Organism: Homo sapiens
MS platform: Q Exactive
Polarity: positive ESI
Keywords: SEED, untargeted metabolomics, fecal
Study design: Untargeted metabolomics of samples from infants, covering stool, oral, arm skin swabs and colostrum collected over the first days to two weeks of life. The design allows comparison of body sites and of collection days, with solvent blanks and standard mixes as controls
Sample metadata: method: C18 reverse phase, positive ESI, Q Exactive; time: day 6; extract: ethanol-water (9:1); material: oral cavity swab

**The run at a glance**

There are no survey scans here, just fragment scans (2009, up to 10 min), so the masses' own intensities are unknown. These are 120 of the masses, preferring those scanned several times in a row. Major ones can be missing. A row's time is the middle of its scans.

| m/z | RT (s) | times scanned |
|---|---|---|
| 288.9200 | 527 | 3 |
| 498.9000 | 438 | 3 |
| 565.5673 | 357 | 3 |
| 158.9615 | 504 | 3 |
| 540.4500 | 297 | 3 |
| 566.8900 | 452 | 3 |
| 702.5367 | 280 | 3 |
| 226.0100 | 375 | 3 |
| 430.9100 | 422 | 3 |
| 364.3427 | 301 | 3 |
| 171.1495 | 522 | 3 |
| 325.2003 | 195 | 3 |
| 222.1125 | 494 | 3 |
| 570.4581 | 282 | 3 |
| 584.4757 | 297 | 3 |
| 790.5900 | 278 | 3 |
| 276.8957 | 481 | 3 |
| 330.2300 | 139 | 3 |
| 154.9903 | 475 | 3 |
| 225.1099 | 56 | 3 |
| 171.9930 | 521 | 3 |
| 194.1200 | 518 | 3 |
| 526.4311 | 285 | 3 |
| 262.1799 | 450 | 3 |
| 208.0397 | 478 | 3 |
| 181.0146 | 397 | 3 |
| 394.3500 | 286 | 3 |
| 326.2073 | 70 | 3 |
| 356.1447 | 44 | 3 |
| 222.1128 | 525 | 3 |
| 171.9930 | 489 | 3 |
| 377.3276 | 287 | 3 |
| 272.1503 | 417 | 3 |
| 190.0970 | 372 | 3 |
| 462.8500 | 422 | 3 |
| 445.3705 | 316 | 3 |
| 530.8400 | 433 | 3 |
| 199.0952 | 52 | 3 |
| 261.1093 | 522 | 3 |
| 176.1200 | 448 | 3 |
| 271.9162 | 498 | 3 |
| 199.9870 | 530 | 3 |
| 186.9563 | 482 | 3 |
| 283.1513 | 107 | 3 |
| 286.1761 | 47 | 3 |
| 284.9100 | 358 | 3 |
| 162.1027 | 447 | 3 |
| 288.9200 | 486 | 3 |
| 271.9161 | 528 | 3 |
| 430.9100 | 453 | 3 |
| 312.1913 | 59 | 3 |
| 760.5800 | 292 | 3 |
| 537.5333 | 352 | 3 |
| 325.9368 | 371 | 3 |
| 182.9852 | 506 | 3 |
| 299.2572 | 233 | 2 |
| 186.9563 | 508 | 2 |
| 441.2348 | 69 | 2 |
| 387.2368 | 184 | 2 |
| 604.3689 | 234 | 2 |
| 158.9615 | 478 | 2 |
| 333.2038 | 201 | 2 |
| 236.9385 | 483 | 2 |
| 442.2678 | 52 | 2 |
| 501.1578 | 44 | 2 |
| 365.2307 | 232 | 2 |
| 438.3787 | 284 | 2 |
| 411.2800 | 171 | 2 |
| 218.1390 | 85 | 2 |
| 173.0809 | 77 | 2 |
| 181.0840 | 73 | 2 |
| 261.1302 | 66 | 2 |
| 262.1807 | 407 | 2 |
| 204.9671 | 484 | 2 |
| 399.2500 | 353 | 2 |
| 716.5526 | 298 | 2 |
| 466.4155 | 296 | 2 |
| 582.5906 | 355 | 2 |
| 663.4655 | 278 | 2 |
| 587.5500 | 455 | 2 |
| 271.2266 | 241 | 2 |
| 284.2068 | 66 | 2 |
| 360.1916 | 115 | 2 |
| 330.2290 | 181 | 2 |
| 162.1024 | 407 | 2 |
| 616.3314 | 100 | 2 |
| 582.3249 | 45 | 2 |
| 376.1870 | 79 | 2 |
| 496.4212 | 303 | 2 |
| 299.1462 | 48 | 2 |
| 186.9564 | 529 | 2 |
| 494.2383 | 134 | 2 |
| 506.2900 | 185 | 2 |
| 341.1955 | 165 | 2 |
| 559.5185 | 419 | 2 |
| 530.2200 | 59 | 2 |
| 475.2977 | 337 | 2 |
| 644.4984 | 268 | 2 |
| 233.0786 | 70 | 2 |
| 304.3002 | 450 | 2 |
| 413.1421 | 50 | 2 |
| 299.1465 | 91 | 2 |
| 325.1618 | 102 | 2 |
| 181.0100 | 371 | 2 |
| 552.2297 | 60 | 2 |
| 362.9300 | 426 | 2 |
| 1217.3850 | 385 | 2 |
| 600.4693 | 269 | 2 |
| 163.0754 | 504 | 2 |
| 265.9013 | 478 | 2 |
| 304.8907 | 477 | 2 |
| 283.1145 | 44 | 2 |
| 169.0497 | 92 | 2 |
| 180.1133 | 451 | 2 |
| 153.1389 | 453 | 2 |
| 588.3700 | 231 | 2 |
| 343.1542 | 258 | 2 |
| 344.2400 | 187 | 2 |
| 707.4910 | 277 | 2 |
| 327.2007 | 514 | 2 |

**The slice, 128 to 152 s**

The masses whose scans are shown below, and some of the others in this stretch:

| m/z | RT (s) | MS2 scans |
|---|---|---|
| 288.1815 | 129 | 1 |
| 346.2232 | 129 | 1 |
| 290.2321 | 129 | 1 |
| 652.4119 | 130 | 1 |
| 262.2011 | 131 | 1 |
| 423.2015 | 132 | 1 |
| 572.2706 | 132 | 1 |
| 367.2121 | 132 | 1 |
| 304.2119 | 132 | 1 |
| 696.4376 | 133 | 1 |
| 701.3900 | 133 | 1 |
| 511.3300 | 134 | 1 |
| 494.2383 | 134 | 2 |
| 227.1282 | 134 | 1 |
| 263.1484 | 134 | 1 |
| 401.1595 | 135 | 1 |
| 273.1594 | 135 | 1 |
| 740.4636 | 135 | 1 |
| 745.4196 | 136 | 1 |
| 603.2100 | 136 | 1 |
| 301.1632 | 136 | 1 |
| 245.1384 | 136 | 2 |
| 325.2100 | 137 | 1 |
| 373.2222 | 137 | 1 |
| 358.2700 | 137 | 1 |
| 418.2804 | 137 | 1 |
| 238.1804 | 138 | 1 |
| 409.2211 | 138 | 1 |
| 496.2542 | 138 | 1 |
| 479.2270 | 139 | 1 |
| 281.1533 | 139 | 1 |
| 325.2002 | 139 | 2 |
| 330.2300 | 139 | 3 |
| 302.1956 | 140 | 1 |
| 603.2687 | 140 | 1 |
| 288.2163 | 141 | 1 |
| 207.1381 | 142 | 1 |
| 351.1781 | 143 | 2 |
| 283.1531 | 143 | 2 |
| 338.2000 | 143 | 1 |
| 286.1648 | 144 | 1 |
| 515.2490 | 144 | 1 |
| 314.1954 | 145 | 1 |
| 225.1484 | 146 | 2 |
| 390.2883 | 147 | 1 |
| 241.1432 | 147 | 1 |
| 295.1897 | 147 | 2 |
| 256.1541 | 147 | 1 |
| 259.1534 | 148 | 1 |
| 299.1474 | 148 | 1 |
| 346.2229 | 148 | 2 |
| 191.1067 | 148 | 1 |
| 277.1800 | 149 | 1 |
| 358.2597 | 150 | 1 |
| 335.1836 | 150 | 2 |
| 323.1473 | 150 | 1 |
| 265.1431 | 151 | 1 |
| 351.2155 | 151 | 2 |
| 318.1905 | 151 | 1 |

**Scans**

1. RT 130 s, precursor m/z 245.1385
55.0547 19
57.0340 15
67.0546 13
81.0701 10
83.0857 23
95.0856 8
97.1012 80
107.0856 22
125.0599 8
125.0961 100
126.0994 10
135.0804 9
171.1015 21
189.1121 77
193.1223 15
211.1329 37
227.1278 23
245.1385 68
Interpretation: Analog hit: Diethyl 2-methyl-3-oxosuccinate | CCOC(=O)C(=O)C(C)C(=O)OCC | [M+H]+ | delta +42.0470 | +C3H6. Ion C12H21O5+, neutral C12H20O5. The link is tentative.
Fragment ions:
  m/z 55.0547 C4H7+
  m/z 57.0340 C3H5O+
  m/z 67.0546 C5H7+
  m/z 81.0701 C6H9+
  m/z 83.0857 C6H11+
  m/z 97.1012 C7H13+
  m/z 107.0856 C8H11+
  m/z 125.0961 C8H13O+
  m/z 135.0804 C9H11O+
  m/z 171.1015 C9H15O3+ loss of C3H6O2
  m/z 189.1121 C9H17O4+ loss of C3H4O
  m/z 245.1385 C12H21O5+ (precursor)

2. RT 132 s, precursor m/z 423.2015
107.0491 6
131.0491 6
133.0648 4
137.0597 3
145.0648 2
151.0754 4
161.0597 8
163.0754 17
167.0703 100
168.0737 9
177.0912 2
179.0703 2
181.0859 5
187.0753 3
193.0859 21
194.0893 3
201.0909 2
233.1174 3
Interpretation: [M+H]+ of C22H30O8; best candidate, uncertain: 5,5'-Dimethoxysecoisolariciresinol, COc1cc(CC(CO)C(CO)Cc2cc(OC)c(O)c(OC)c2)cc(OC)c1O. Class: Dibenzylbutane lignans.
Fragment ions:
  m/z 107.0491 C7H7O+
  m/z 131.0491 C9H7O+
  m/z 161.0597 C10H9O2+
  m/z 163.0754 C10H11O2+
  m/z 167.0703 C9H11O3+
  m/z 181.0859 C10H13O3+
  m/z 193.0859 C11H13O3+
Candidates for C22H30O8 [M+H]+, with the chance of each:
  5,5'-Dimethoxysecoisolariciresinol, COc1cc(CC(CO)C(CO)Cc2cc(OC)c(O)c(OC)c2)cc(OC)c1O, p=0.56
  COc1cc(CC(O)C(O)CC(O)CCc2cc(OC)c(O)c(OC)c2)ccc1O, p=0.04
  other, p=0.40

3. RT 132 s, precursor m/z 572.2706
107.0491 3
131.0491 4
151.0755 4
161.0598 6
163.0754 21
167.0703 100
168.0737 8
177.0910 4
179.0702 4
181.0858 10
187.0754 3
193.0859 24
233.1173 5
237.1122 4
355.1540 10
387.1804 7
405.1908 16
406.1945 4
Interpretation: [M+NH4]+ of C27H38O12; a weak lead is Ssioriside, COc1cc(CC(CO)C(COC2OCC(O)C(O)C2O)Cc2cc(OC)c(O)c(OC)c2)cc(OC)c1O or something close to it. Class: Lignan glycosides.
Fragment ions:
  m/z 151.0755 C9H11O2+
  m/z 161.0598 C10H9O2+
  m/z 163.0754 C10H11O2+
  m/z 167.0703 C9H11O3+
  m/z 181.0858 C10H13O3+
  m/z 193.0859 C11H13O3+
  m/z 233.1173 C14H17O3+
  m/z 405.1908 C22H29O7+

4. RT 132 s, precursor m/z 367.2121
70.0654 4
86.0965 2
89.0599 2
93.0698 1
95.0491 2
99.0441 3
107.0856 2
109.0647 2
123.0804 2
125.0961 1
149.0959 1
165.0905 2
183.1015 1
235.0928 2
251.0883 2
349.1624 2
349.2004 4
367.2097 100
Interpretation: Losses from the precursor: H2O to 349.2004. Low-mass fragments fit 107.0856 C8H11+, 93.0698 C7H9+, 89.0599 C4H9O2+, 86.0965 C5H12N+, 70.0654 C4H8N+. No formula scored well. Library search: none.

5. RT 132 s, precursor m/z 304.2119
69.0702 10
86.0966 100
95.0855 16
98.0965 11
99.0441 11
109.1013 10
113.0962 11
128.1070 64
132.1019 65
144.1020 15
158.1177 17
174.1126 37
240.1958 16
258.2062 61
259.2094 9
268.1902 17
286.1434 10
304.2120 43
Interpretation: C15H30NO5+; most likely C15H29NO5 as [M+H]+. No structure assigned. Class: Carboxylic acids and derivatives.
Fragment ions:
  m/z 69.0702 C5H9+
  m/z 86.0966 C5H12N+
  m/z 95.0855 C7H11+
  m/z 98.0965 C6H12N+
  m/z 99.0441 C5H7O2+
  m/z 109.1013 C8H13+
  m/z 113.0962 C7H13O+
  m/z 128.1070 C7H14NO+
  m/z 132.1019 C6H14NO2+
  m/z 144.1020 C7H14NO2+
  m/z 158.1177 C8H16NO2+
  m/z 174.1126 C8H16NO3+
  m/z 240.1958 C14H26NO2+ loss of CH2O2 + H2O
  m/z 258.2062 C14H28NO3+ loss of CH2O2
  m/z 268.1902 C15H26NO3+ loss of 2 H2O
  m/z 304.2120 C15H30NO5+ (precursor)

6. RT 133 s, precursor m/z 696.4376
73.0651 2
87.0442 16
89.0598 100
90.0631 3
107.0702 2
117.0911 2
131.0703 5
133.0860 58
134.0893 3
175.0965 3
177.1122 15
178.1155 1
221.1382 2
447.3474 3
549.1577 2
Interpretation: [M+NH4]+ of C30H62O16, probably HO-PEG15-OH, OCCOCCOCCOCCOCCOCCOCCOCCOCCOCCOCCOCCOCCOCCOCCO. Class: Organooxygen compounds.
Fragment ions:
  m/z 87.0442 C4H7O2+
  m/z 89.0598 C4H9O2+ (*CCOCCO)
  m/z 131.0703 C6H11O3+
  m/z 133.0860 C6H13O3+ (*CCOCCOCCO)
  m/z 177.1122 C8H17O4+ (*CCOCCOCCOCCO)
Candidates for C30H62O16 [M+NH4]+, with the chance of each:
  HO-PEG15-OH, OCCOCCOCCOCCOCCOCCOCCOCCOCCOCCOCCOCCOCCOCCOCCO, p=0.89
  other, p=0.11

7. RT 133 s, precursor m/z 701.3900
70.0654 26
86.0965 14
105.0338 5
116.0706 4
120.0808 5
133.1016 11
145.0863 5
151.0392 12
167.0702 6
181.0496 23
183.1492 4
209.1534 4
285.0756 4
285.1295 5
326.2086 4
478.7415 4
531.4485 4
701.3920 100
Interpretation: Comes out with scan 6, and together they fit one molecule, C30H62O16, as [M+NH4]+ there and [M+Na]+ here. Without that clue: Low-mass fragments fit 145.0863 C7H13O3+, 133.1016 C10H13+, 120.0808 C8H10N+, 116.0706 C5H10NO2+, 86.0965 C5H12N+, 70.0654 C4H8N+. No formula scored well. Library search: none.

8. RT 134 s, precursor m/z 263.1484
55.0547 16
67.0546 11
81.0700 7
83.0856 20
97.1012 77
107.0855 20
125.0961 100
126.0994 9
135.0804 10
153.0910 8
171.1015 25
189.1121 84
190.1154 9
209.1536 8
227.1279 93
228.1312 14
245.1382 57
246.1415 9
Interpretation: [M+H]+ of C12H22O6. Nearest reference: MG 9:1;O2; the fit is partial. Class: monoacylglycerol.
Fragment ions:
  m/z 55.0547 C4H7+
  m/z 67.0546 C5H7+
  m/z 81.0700 C6H9+
  m/z 83.0856 C6H11+
  m/z 97.1012 C7H13+
  m/z 107.0855 C8H11+
  m/z 125.0961 C8H13O+
  m/z 135.0804 C9H11O+
  m/z 153.0910 C9H13O2+
  m/z 171.1015 C9H15O3+ loss of C3H8O3
  m/z 189.1121 C9H17O4+ loss of C3H6O2
  m/z 227.1279 C12H19O4+ loss of 2 H2O
  m/z 245.1382 C12H21O5+ loss of H2O

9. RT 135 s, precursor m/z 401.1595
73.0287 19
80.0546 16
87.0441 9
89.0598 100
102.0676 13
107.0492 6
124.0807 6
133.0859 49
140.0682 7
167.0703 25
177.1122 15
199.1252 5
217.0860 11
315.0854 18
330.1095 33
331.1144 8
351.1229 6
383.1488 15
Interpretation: Likely calcium adduct ion: CaC16H29N2O7+.

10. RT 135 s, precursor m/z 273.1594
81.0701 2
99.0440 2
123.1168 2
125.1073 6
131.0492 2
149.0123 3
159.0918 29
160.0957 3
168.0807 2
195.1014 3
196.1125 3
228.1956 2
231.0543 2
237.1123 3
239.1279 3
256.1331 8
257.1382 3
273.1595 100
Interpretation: Losses from the precursor: NH3 to 256.1331. Ranked ion formulas (unconfirmed): C16H21N2O2+, score 0.55. Top candidate: [M+H]+ of C16H20N2O2. Under C16H21N2O2+: assigned product ions: 256.1331 C16H18NO2+, 196.1125 C14H14N+, 168.0807 C12H10N+, 159.0918 C10H11N2+, 131.0492 C9H7O+, 125.1073 C7H13N2+, 123.1168 C9H15+, 99.0440 C5H7O2+, 81.0701 C6H9+. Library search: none.

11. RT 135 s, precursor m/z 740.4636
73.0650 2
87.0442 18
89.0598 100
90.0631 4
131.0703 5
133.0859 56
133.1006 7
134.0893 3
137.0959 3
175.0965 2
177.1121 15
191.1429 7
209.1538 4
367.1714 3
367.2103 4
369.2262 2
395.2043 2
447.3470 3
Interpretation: [M+NH4]+ of C32H66O17, probably HO-PEG16-OH, OCCOCCOCCOCCOCCOCCOCCOCCOCCOCCOCCOCCOCCOCCOCCOCCO. Class: Organooxygen compounds.
Fragment ions:
  m/z 87.0442 C4H7O2+
  m/z 89.0598 C4H9O2+ (*CCOCCO)
  m/z 131.0703 C6H11O3+
  m/z 133.0859 C6H13O3+ (*CCOCCOCCO)
  m/z 133.1006 C10H13+
  m/z 177.1121 C8H17O4+ (*CCOCCOCCOCCO)
  m/z 191.1429 C13H19O+
  m/z 367.2103 C20H31O6+
Candidates for C32H66O17 [M+NH4]+, with the chance of each:
  HO-PEG16-OH, OCCOCCOCCOCCOCCOCCOCCOCCOCCOCCOCCOCCOCCOCCOCCOCCO, p=0.82
  other, p=0.18

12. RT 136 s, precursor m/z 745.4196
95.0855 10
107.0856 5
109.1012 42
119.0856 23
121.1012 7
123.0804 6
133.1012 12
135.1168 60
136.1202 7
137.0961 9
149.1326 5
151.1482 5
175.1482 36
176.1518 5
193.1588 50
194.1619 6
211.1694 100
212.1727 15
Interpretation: Elutes with scan 11, and together they fit one molecule, C32H66O17, as [M+NH4]+ there and [M+Na]+ here. [M+Na]+ of C32H66O17, probably HO-PEG16-OH, OCCOCCOCCOCCOCCOCCOCCOCCOCCOCCOCCOCCOCCOCCOCCOCCO. Class: Organooxygen compounds. This ion alone may not settle the call.
Fragment ions:
  m/z 95.0855 C7H11+
  m/z 107.0856 C8H11+
  m/z 109.1012 C8H13+
  m/z 119.0856 C9H11+
  m/z 121.1012 C9H13+
  m/z 123.0804 C8H11O+
  m/z 133.1012 C10H13+
  m/z 135.1168 C10H15+
  m/z 137.0961 C9H13O+
  m/z 149.1326 C11H17+
  m/z 151.1482 C11H19+
  m/z 175.1482 C13H19+
  m/z 193.1588 C13H21O+
  m/z 211.1694 C13H23O2+

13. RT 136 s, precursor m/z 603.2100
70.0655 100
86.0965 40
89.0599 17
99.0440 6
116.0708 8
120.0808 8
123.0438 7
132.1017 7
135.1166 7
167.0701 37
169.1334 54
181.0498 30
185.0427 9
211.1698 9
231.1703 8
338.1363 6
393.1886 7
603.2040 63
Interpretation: Low-mass fragments fit 135.1166 C10H15+, 120.0808 C8H10N+, 116.0708 C5H10NO2+, 89.0599 C4H9O2+, 86.0965 C5H12N+, 70.0655 C4H8N+. No formula scored well. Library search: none.

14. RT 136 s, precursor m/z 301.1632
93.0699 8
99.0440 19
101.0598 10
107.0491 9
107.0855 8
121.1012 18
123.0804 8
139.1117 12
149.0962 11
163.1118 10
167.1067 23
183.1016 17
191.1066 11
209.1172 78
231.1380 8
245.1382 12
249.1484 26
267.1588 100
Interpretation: Ion formula C15H25O6+; adduct and structure open.
Fragment ions:
  m/z 93.0699 C7H9+
  m/z 99.0440 C5H7O2+
  m/z 101.0598 C5H9O2+
  m/z 107.0491 C7H7O+
  m/z 107.0855 C8H11+
  m/z 121.1012 C9H13+
  m/z 123.0804 C8H11O+
  m/z 139.1117 C9H15O+
  m/z 149.0962 C10H13O+
  m/z 163.1118 C11H15O+
  m/z 167.1067 C10H15O2+
  m/z 183.1016 C10H15O3+
  m/z 191.1066 C12H15O2+
  m/z 209.1172 C12H17O3+ loss of C3H8O3
  m/z 245.1382 C12H21O5+ loss of C3H4O

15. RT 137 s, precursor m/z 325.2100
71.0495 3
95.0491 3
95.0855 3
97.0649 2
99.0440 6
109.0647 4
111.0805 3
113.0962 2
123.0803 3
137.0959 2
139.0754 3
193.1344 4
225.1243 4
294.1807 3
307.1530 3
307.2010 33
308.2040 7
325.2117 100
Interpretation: Ion formula probably C17H29N2O4+.
Fragment ions:
  m/z 71.0495 C4H7O+
  m/z 95.0491 C6H7O+
  m/z 95.0855 C7H11+
  m/z 97.0649 C6H9O+
  m/z 99.0440 C5H7O2+
  m/z 109.0647 C7H9O+
  m/z 111.0805 C7H11O+
  m/z 113.0962 C7H13O+
  m/z 123.0803 C8H11O+
  m/z 137.0959 C9H13O+
  m/z 139.0754 C8H11O2+
  m/z 193.1344 C11H17N2O+
  m/z 225.1243 C11H17N2O3+
  m/z 307.2010 C17H27N2O3+ loss of H2O
  m/z 325.2117 C17H29N2O4+ (precursor)

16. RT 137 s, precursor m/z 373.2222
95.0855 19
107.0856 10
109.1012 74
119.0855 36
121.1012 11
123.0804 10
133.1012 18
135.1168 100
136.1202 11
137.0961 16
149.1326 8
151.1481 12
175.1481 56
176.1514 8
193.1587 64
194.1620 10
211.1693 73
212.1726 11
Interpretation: C19H33O7+; most likely C19H32O7 as [M+H]+. No structure assigned. Class: Fatty Acyls.
Fragment ions:
  m/z 95.0855 C7H11+
  m/z 107.0856 C8H11+
  m/z 109.1012 C8H13+
  m/z 119.0855 C9H11+
  m/z 121.1012 C9H13+
  m/z 123.0804 C8H11O+
  m/z 133.1012 C10H13+
  m/z 135.1168 C10H15+
  m/z 137.0961 C9H13O+
  m/z 149.1326 C11H17+
  m/z 151.1481 C11H19+
  m/z 175.1481 C13H19+
  m/z 193.1587 C13H21O+
  m/z 211.1693 C13H23O2+
Candidates for C19H32O7 [M+H]+, with the chance of each:
  CC1=CC(=O)CC(C)(C)C1CCC(C)OC1OC(CO)C(O)C(O)C1O, p=0.12
  other, p=0.88

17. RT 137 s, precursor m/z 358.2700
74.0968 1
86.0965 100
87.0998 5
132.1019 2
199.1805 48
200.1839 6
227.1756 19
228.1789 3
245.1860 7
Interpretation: C18H36N3O4+; most likely C18H35N3O4 as [M+H]+. No structure assigned.
Fragment ions:
  m/z 86.0965 C5H12N+
  m/z 199.1805 C11H23N2O+
  m/z 227.1756 C12H23N2O2+
  m/z 245.1860 C12H25N2O3+
Candidates for C18H35N3O4 [M+H]+, with the chance of each:
  Leu-leu-leu, CC(C)CC(N)C(=O)NC(CC(C)C)C(=O)NC(CC(C)C)C(=O)O, p=0.15
  Ile-Ile-Ile, CCC(C)C(N)C(=O)NC(C(=O)NC(C(=O)O)C(C)CC)C(C)CC, p=0.04
  other, p=0.81

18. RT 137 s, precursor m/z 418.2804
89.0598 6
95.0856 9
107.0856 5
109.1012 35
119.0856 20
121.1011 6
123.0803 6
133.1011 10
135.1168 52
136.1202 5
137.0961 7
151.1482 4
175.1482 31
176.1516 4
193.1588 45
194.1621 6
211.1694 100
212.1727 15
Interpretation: C21H40NO7+; most likely C21H36O7 as [M+NH4]+. No structure assigned.
Fragment ions:
  m/z 89.0598 C4H9O2+
  m/z 95.0856 C7H11+
  m/z 107.0856 C8H11+
  m/z 109.1012 C8H13+
  m/z 119.0856 C9H11+
  m/z 121.1011 C9H13+
  m/z 123.0803 C8H11O+
  m/z 133.1011 C10H13+
  m/z 135.1168 C10H15+
  m/z 137.0961 C9H13O+
  m/z 151.1482 C11H19+
  m/z 175.1482 C13H19+
  m/z 193.1588 C13H21O+
  m/z 211.1694 C13H23O2+

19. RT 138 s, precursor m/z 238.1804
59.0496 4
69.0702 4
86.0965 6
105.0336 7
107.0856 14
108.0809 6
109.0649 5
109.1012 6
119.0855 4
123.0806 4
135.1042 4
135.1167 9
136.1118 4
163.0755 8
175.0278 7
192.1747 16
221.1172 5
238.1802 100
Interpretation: C14H24NO2+; most likely C14H23NO2 as [M+H]+. No structure assigned. Class: Carboxylic acids and derivatives.
Fragment ions:
  m/z 59.0496 C3H7O+
  m/z 69.0702 C5H9+
  m/z 86.0965 C5H12N+
  m/z 105.0336 C7H5O+
  m/z 107.0856 C8H11+
  m/z 108.0809 C7H10N+
  m/z 109.0649 C7H9O+
  m/z 109.1012 C8H13+
  m/z 119.0855 C9H11+
  m/z 123.0806 C8H11O+
  m/z 135.1042 C9H13N+•
  m/z 135.1167 C10H15+
  m/z 136.1118 C9H14N+
  m/z 192.1747 C13H22N+ loss of CH2O2
  m/z 238.1802 C14H24NO2+ (precursor)

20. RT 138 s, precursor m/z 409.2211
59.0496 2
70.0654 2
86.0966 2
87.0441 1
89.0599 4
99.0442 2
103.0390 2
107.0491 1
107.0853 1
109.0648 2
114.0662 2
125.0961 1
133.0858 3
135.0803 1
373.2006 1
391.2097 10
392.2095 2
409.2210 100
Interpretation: Losses from the precursor: H2O to 391.2097, 2 H2O to 373.2006. Low-mass fragments fit 107.0853 C8H11+, 103.0390 C4H7O3+, 89.0599 C4H9O2+, 87.0441 C4H7O2+, 86.0966 C5H12N+, 70.0654 C4H8N+, 59.0496 C3H7O+. No formula scored well. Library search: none.

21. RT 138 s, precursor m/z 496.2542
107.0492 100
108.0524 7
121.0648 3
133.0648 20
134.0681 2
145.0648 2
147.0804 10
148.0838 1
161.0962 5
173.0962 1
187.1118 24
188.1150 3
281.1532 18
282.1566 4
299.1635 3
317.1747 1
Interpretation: [M+NH4]+ of C25H34O9; a weak lead is OCC1OC(OC(CCc2ccc(O)cc2)CC(O)CCc2ccc(O)cc2)C(O)C(O)C1O or something close to it.
Fragment ions:
  m/z 107.0492 C7H7O+
  m/z 133.0648 C9H9O+
  m/z 147.0804 C10H11O+
  m/z 161.0962 C11H13O+
  m/z 187.1118 C13H15O+

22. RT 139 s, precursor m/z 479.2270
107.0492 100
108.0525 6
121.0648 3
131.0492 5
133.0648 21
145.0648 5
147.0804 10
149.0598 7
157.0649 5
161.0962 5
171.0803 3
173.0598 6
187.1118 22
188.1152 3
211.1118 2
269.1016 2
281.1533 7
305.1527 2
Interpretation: Elutes with scan 21, and together they fit one molecule, C25H34O9, as [M+NH4]+ there and [M+H]+ here. [M+H]+ of C25H34O9; a weak lead is OCC1OC(OC(CCc2ccc(O)cc2)CC(O)CCc2ccc(O)cc2)C(O)C(O)C1O or something close to it.
Fragment ions:
  m/z 107.0492 C7H7O+
  m/z 131.0492 C9H7O+
  m/z 133.0648 C9H9O+
  m/z 145.0648 C10H9O+
  m/z 147.0804 C10H11O+
  m/z 149.0598 C9H9O2+
  m/z 157.0649 C11H9O+
  m/z 161.0962 C11H13O+
  m/z 173.0598 C11H9O2+
  m/z 187.1118 C13H15O+
  m/z 281.1533 C19H21O2+
Candidates for C25H34O9 [M+H]+, with the chance of each:
  OCC1OC(OC(CCc2ccc(O)cc2)CC(O)CCc2ccc(O)cc2)C(O)C(O)C1O, p=0.19
  other, p=0.81

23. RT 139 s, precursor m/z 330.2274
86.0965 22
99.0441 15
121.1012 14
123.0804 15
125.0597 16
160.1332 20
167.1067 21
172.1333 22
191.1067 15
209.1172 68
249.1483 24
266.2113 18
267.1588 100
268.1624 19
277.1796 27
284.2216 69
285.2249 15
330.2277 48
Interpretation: Ion formula probably C17H32NO5+.
Fragment ions:
  m/z 86.0965 C5H12N+
  m/z 99.0441 C5H7O2+
  m/z 121.1012 C9H13+
  m/z 123.0804 C8H11O+
  m/z 125.0597 C7H9O2+
  m/z 160.1332 C8H18NO2+
  m/z 167.1067 C10H15O2+
  m/z 172.1333 C9H18NO2+
  m/z 249.1483 C15H21O3+
  m/z 266.2113 C16H28NO2+ loss of CH2O2 + H2O
  m/z 267.1588 C15H23O4+
  m/z 277.1796 C17H25O3+ loss of 2 H2O + NH3
  m/z 284.2216 C16H30NO3+ loss of CH2O2
  m/z 330.2277 C17H32NO5+ (precursor)

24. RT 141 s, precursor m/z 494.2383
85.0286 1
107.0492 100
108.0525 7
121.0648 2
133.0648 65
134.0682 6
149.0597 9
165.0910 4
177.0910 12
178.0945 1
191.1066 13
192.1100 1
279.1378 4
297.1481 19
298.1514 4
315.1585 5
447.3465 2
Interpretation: [M+NH4]+ of 1,7-bis(4-hydroxyphenyl)-5-[(2R,3R,4S,5S,6R)-3,4,5-trihydroxy-6-(hydroxymethyl)oxan-2-yl]oxyheptan-3-one (C25H32O9); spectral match. O=C(CCc1ccc(O)cc1)CC(CCc1ccc(O)cc1)OC1OC(CO)C(O)C(O)C1O Isomers are not excluded. Compound class: Phenylpropanoids and polyketides > Diarylheptanoids.
Fragment ions:
  m/z 85.0286 C4H5O2+
  m/z 107.0492 C7H7O+
  m/z 121.0648 C8H9O+
  m/z 133.0648 C9H9O+
  m/z 149.0597 C9H9O2+
  m/z 165.0910 C10H13O2+
  m/z 177.0910 C11H13O2+
  m/z 191.1066 C12H15O2+
  m/z 297.1481 C19H21O3+
  m/z 315.1585 C19H23O4+

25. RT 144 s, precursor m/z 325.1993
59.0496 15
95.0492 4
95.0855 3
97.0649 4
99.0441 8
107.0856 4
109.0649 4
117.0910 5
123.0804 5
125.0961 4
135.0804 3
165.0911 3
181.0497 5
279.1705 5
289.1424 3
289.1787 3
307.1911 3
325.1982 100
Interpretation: Losses from the precursor: 2 H2O to 289.1787. Ranked ion formulas (unconfirmed): C18H29O5+, score 0.73. Under C18H29O5+: peaks explained: 307.1911 C18H27O4+, 289.1787 C18H25O3+, 181.0497 C9H9O4+, 165.0911 C10H13O2+, 135.0804 C9H11O+, 125.0961 C8H13O+, 123.0804 C8H11O+, 117.0910 C6H13O2+, 109.0649 C7H9O+, 107.0856 C8H11+, 99.0441 C5H7O2+, 97.0649 C6H9O+, 95.0855 C7H11+, 95.0492 C6H7O+, 59.0496 C3H7O+. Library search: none.

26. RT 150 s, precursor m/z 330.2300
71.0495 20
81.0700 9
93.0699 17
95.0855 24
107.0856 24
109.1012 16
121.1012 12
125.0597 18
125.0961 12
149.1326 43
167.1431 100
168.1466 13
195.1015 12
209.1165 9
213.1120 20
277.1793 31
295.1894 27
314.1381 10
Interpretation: C17H32NO5+; most likely C17H28O5 as [M+NH4]+. No structure assigned.
Fragment ions:
  m/z 71.0495 C4H7O+
  m/z 81.0700 C6H9+
  m/z 93.0699 C7H9+
  m/z 95.0855 C7H11+
  m/z 107.0856 C8H11+
  m/z 109.1012 C8H13+
  m/z 121.1012 C9H13+
  m/z 125.0597 C7H9O2+
  m/z 125.0961 C8H13O+
  m/z 149.1326 C11H17+
  m/z 167.1431 C11H19O+
  m/z 213.1120 C11H17O4+
  m/z 277.1793 C17H25O3+ loss of 2 H2O + NH3
  m/z 295.1894 C17H27O4+ loss of H2O + NH3

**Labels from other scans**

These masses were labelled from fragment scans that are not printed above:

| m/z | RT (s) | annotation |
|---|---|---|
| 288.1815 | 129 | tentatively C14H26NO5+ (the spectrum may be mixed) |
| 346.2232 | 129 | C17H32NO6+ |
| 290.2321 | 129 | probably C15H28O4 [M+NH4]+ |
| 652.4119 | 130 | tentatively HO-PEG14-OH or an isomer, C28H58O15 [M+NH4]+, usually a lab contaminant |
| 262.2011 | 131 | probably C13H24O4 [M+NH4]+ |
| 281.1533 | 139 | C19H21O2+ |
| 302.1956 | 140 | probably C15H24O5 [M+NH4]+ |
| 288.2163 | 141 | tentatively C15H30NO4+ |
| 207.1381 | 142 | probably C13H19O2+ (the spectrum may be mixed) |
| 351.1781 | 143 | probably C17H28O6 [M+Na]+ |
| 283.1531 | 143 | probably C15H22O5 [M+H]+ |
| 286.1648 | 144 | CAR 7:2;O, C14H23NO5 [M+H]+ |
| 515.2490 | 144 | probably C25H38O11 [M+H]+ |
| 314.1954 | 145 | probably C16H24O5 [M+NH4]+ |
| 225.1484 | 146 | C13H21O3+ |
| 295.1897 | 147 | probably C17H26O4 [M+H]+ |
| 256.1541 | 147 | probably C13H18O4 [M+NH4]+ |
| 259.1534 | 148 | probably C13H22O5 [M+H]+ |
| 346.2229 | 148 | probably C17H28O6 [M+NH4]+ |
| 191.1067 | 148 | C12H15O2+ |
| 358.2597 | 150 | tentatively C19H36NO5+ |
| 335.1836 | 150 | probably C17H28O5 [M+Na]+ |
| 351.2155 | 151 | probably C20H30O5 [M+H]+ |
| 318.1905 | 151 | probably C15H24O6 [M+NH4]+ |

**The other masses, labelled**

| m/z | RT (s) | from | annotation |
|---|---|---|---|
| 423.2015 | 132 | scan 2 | tentatively 5,5'-Dimethoxysecoisolariciresinol, C22H30O8 [M+H]+ |
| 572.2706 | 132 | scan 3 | tentatively Ssioriside or an isomer, C27H38O12 [M+NH4]+ |
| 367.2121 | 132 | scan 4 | no label |
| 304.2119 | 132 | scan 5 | probably C15H29NO5 [M+H]+ |
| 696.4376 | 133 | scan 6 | likely HO-PEG15-OH, C30H62O16 [M+NH4]+, usually a lab contaminant |
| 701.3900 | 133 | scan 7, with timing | probably [M+Na]+ of the molecule that gives 696.4376 (likely HO-PEG15-OH), usually a lab contaminant |
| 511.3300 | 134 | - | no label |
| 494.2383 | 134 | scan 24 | putatively 1,7-bis(4-hydroxyphenyl)-5-[(2R,3R,4S,5S,6R)-3,4,5-trihydroxy-6-(hydroxymethyl)oxan-2-yl]oxyheptan-3-one or an isomer, C25H32O9 [M+NH4]+ |
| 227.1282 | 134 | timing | probably [M+H-2H2O]+ of the molecule that gives 263.1484 (tentatively MG 9:1;O2 or an isomer) |
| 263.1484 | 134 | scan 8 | tentatively MG 9:1;O2 or an isomer, C12H22O6 [M+H]+ |
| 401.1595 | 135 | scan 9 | probably a calcium adduct ion |
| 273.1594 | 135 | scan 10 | no label |
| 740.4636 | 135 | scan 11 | likely HO-PEG16-OH, C32H66O17 [M+NH4]+, usually a lab contaminant |
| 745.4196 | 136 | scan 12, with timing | probably [M+Na]+ of the molecule that gives 740.4636 (likely HO-PEG16-OH), usually a lab contaminant |
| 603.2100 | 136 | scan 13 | no label |
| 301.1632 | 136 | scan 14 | C15H25O6+ |
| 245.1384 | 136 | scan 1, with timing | probably [M+H-H2O]+ of the molecule that gives 263.1484 (tentatively MG 9:1;O2 or an isomer) |
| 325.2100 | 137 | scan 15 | tentatively C17H29N2O4+ |
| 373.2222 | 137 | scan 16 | probably C19H32O7 [M+H]+ |
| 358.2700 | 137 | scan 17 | probably C18H35N3O4 [M+H]+ |
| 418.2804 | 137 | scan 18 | probably C21H36O7 [M+NH4]+ |
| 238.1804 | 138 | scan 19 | probably C14H23NO2 [M+H]+ |
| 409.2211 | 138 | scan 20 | no label |
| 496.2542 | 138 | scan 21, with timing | probably [M+NH4]+ of the molecule that gives 479.2270 (C25H34O9) |
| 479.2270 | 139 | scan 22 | tentatively OCC1OC(OC(CCc2ccc(O)cc2)CC(O)CCc2ccc(O)cc2)C(O)C(O)C1O or an isomer, C25H34O9 [M+H]+ |
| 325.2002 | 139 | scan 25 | no label |
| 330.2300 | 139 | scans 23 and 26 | probably C17H28O5 [M+NH4]+ |
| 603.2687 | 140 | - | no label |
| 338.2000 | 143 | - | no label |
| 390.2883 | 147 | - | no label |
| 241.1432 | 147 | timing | probably [M+H-H2O]+ of the molecule that gives 259.1534 (C13H22O5) |
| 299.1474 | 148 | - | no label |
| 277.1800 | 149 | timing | probably [M+H-H2O]+ of the molecule that gives 295.1897 (C17H26O4) |
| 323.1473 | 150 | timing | probably [M+Na]+ of the molecule that gives 318.1905 (C15H24O6) |
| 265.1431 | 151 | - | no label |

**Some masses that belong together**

- At 133 s, 2 masses probably come from one molecule, likely HO-PEG15-OH (C30H62O16), usually a lab contaminant: 696.4376 [M+NH4]+ and 701.3900 [M+Na]+.
- At 134 s, 3 masses probably come from one molecule, tentatively MG 9:1;O2 or an isomer (C12H22O6): 263.1484 [M+H]+, 245.1384 [M+H-H2O]+ and 227.1282 [M+H-2H2O]+.
- At 135 s, 2 masses probably come from one molecule, likely HO-PEG16-OH (C32H66O17), usually a lab contaminant: 740.4636 [M+NH4]+ and 745.4196 [M+Na]+.
- At 139 s, 2 masses probably come from one molecule, tentatively OCC1OC(OC(CCc2ccc(O)cc2)CC(O)CCc2ccc(O)cc2)C(O)C(O)C1O or an isomer (C25H34O9): 479.2270 [M+H]+ and 496.2542 [M+NH4]+.
- At 147 s, 2 masses probably come from one molecule, C17H26O4: 295.1897 [M+H]+ and 277.1800 [M+H-H2O]+.
- At 148 s, 2 masses probably come from one molecule, C13H22O5: 259.1534 [M+H]+ and 241.1432 [M+H-H2O]+.
- At 151 s, 2 masses probably come from one molecule, C15H24O6: 318.1905 [M+NH4]+ and 323.1473 [M+Na]+.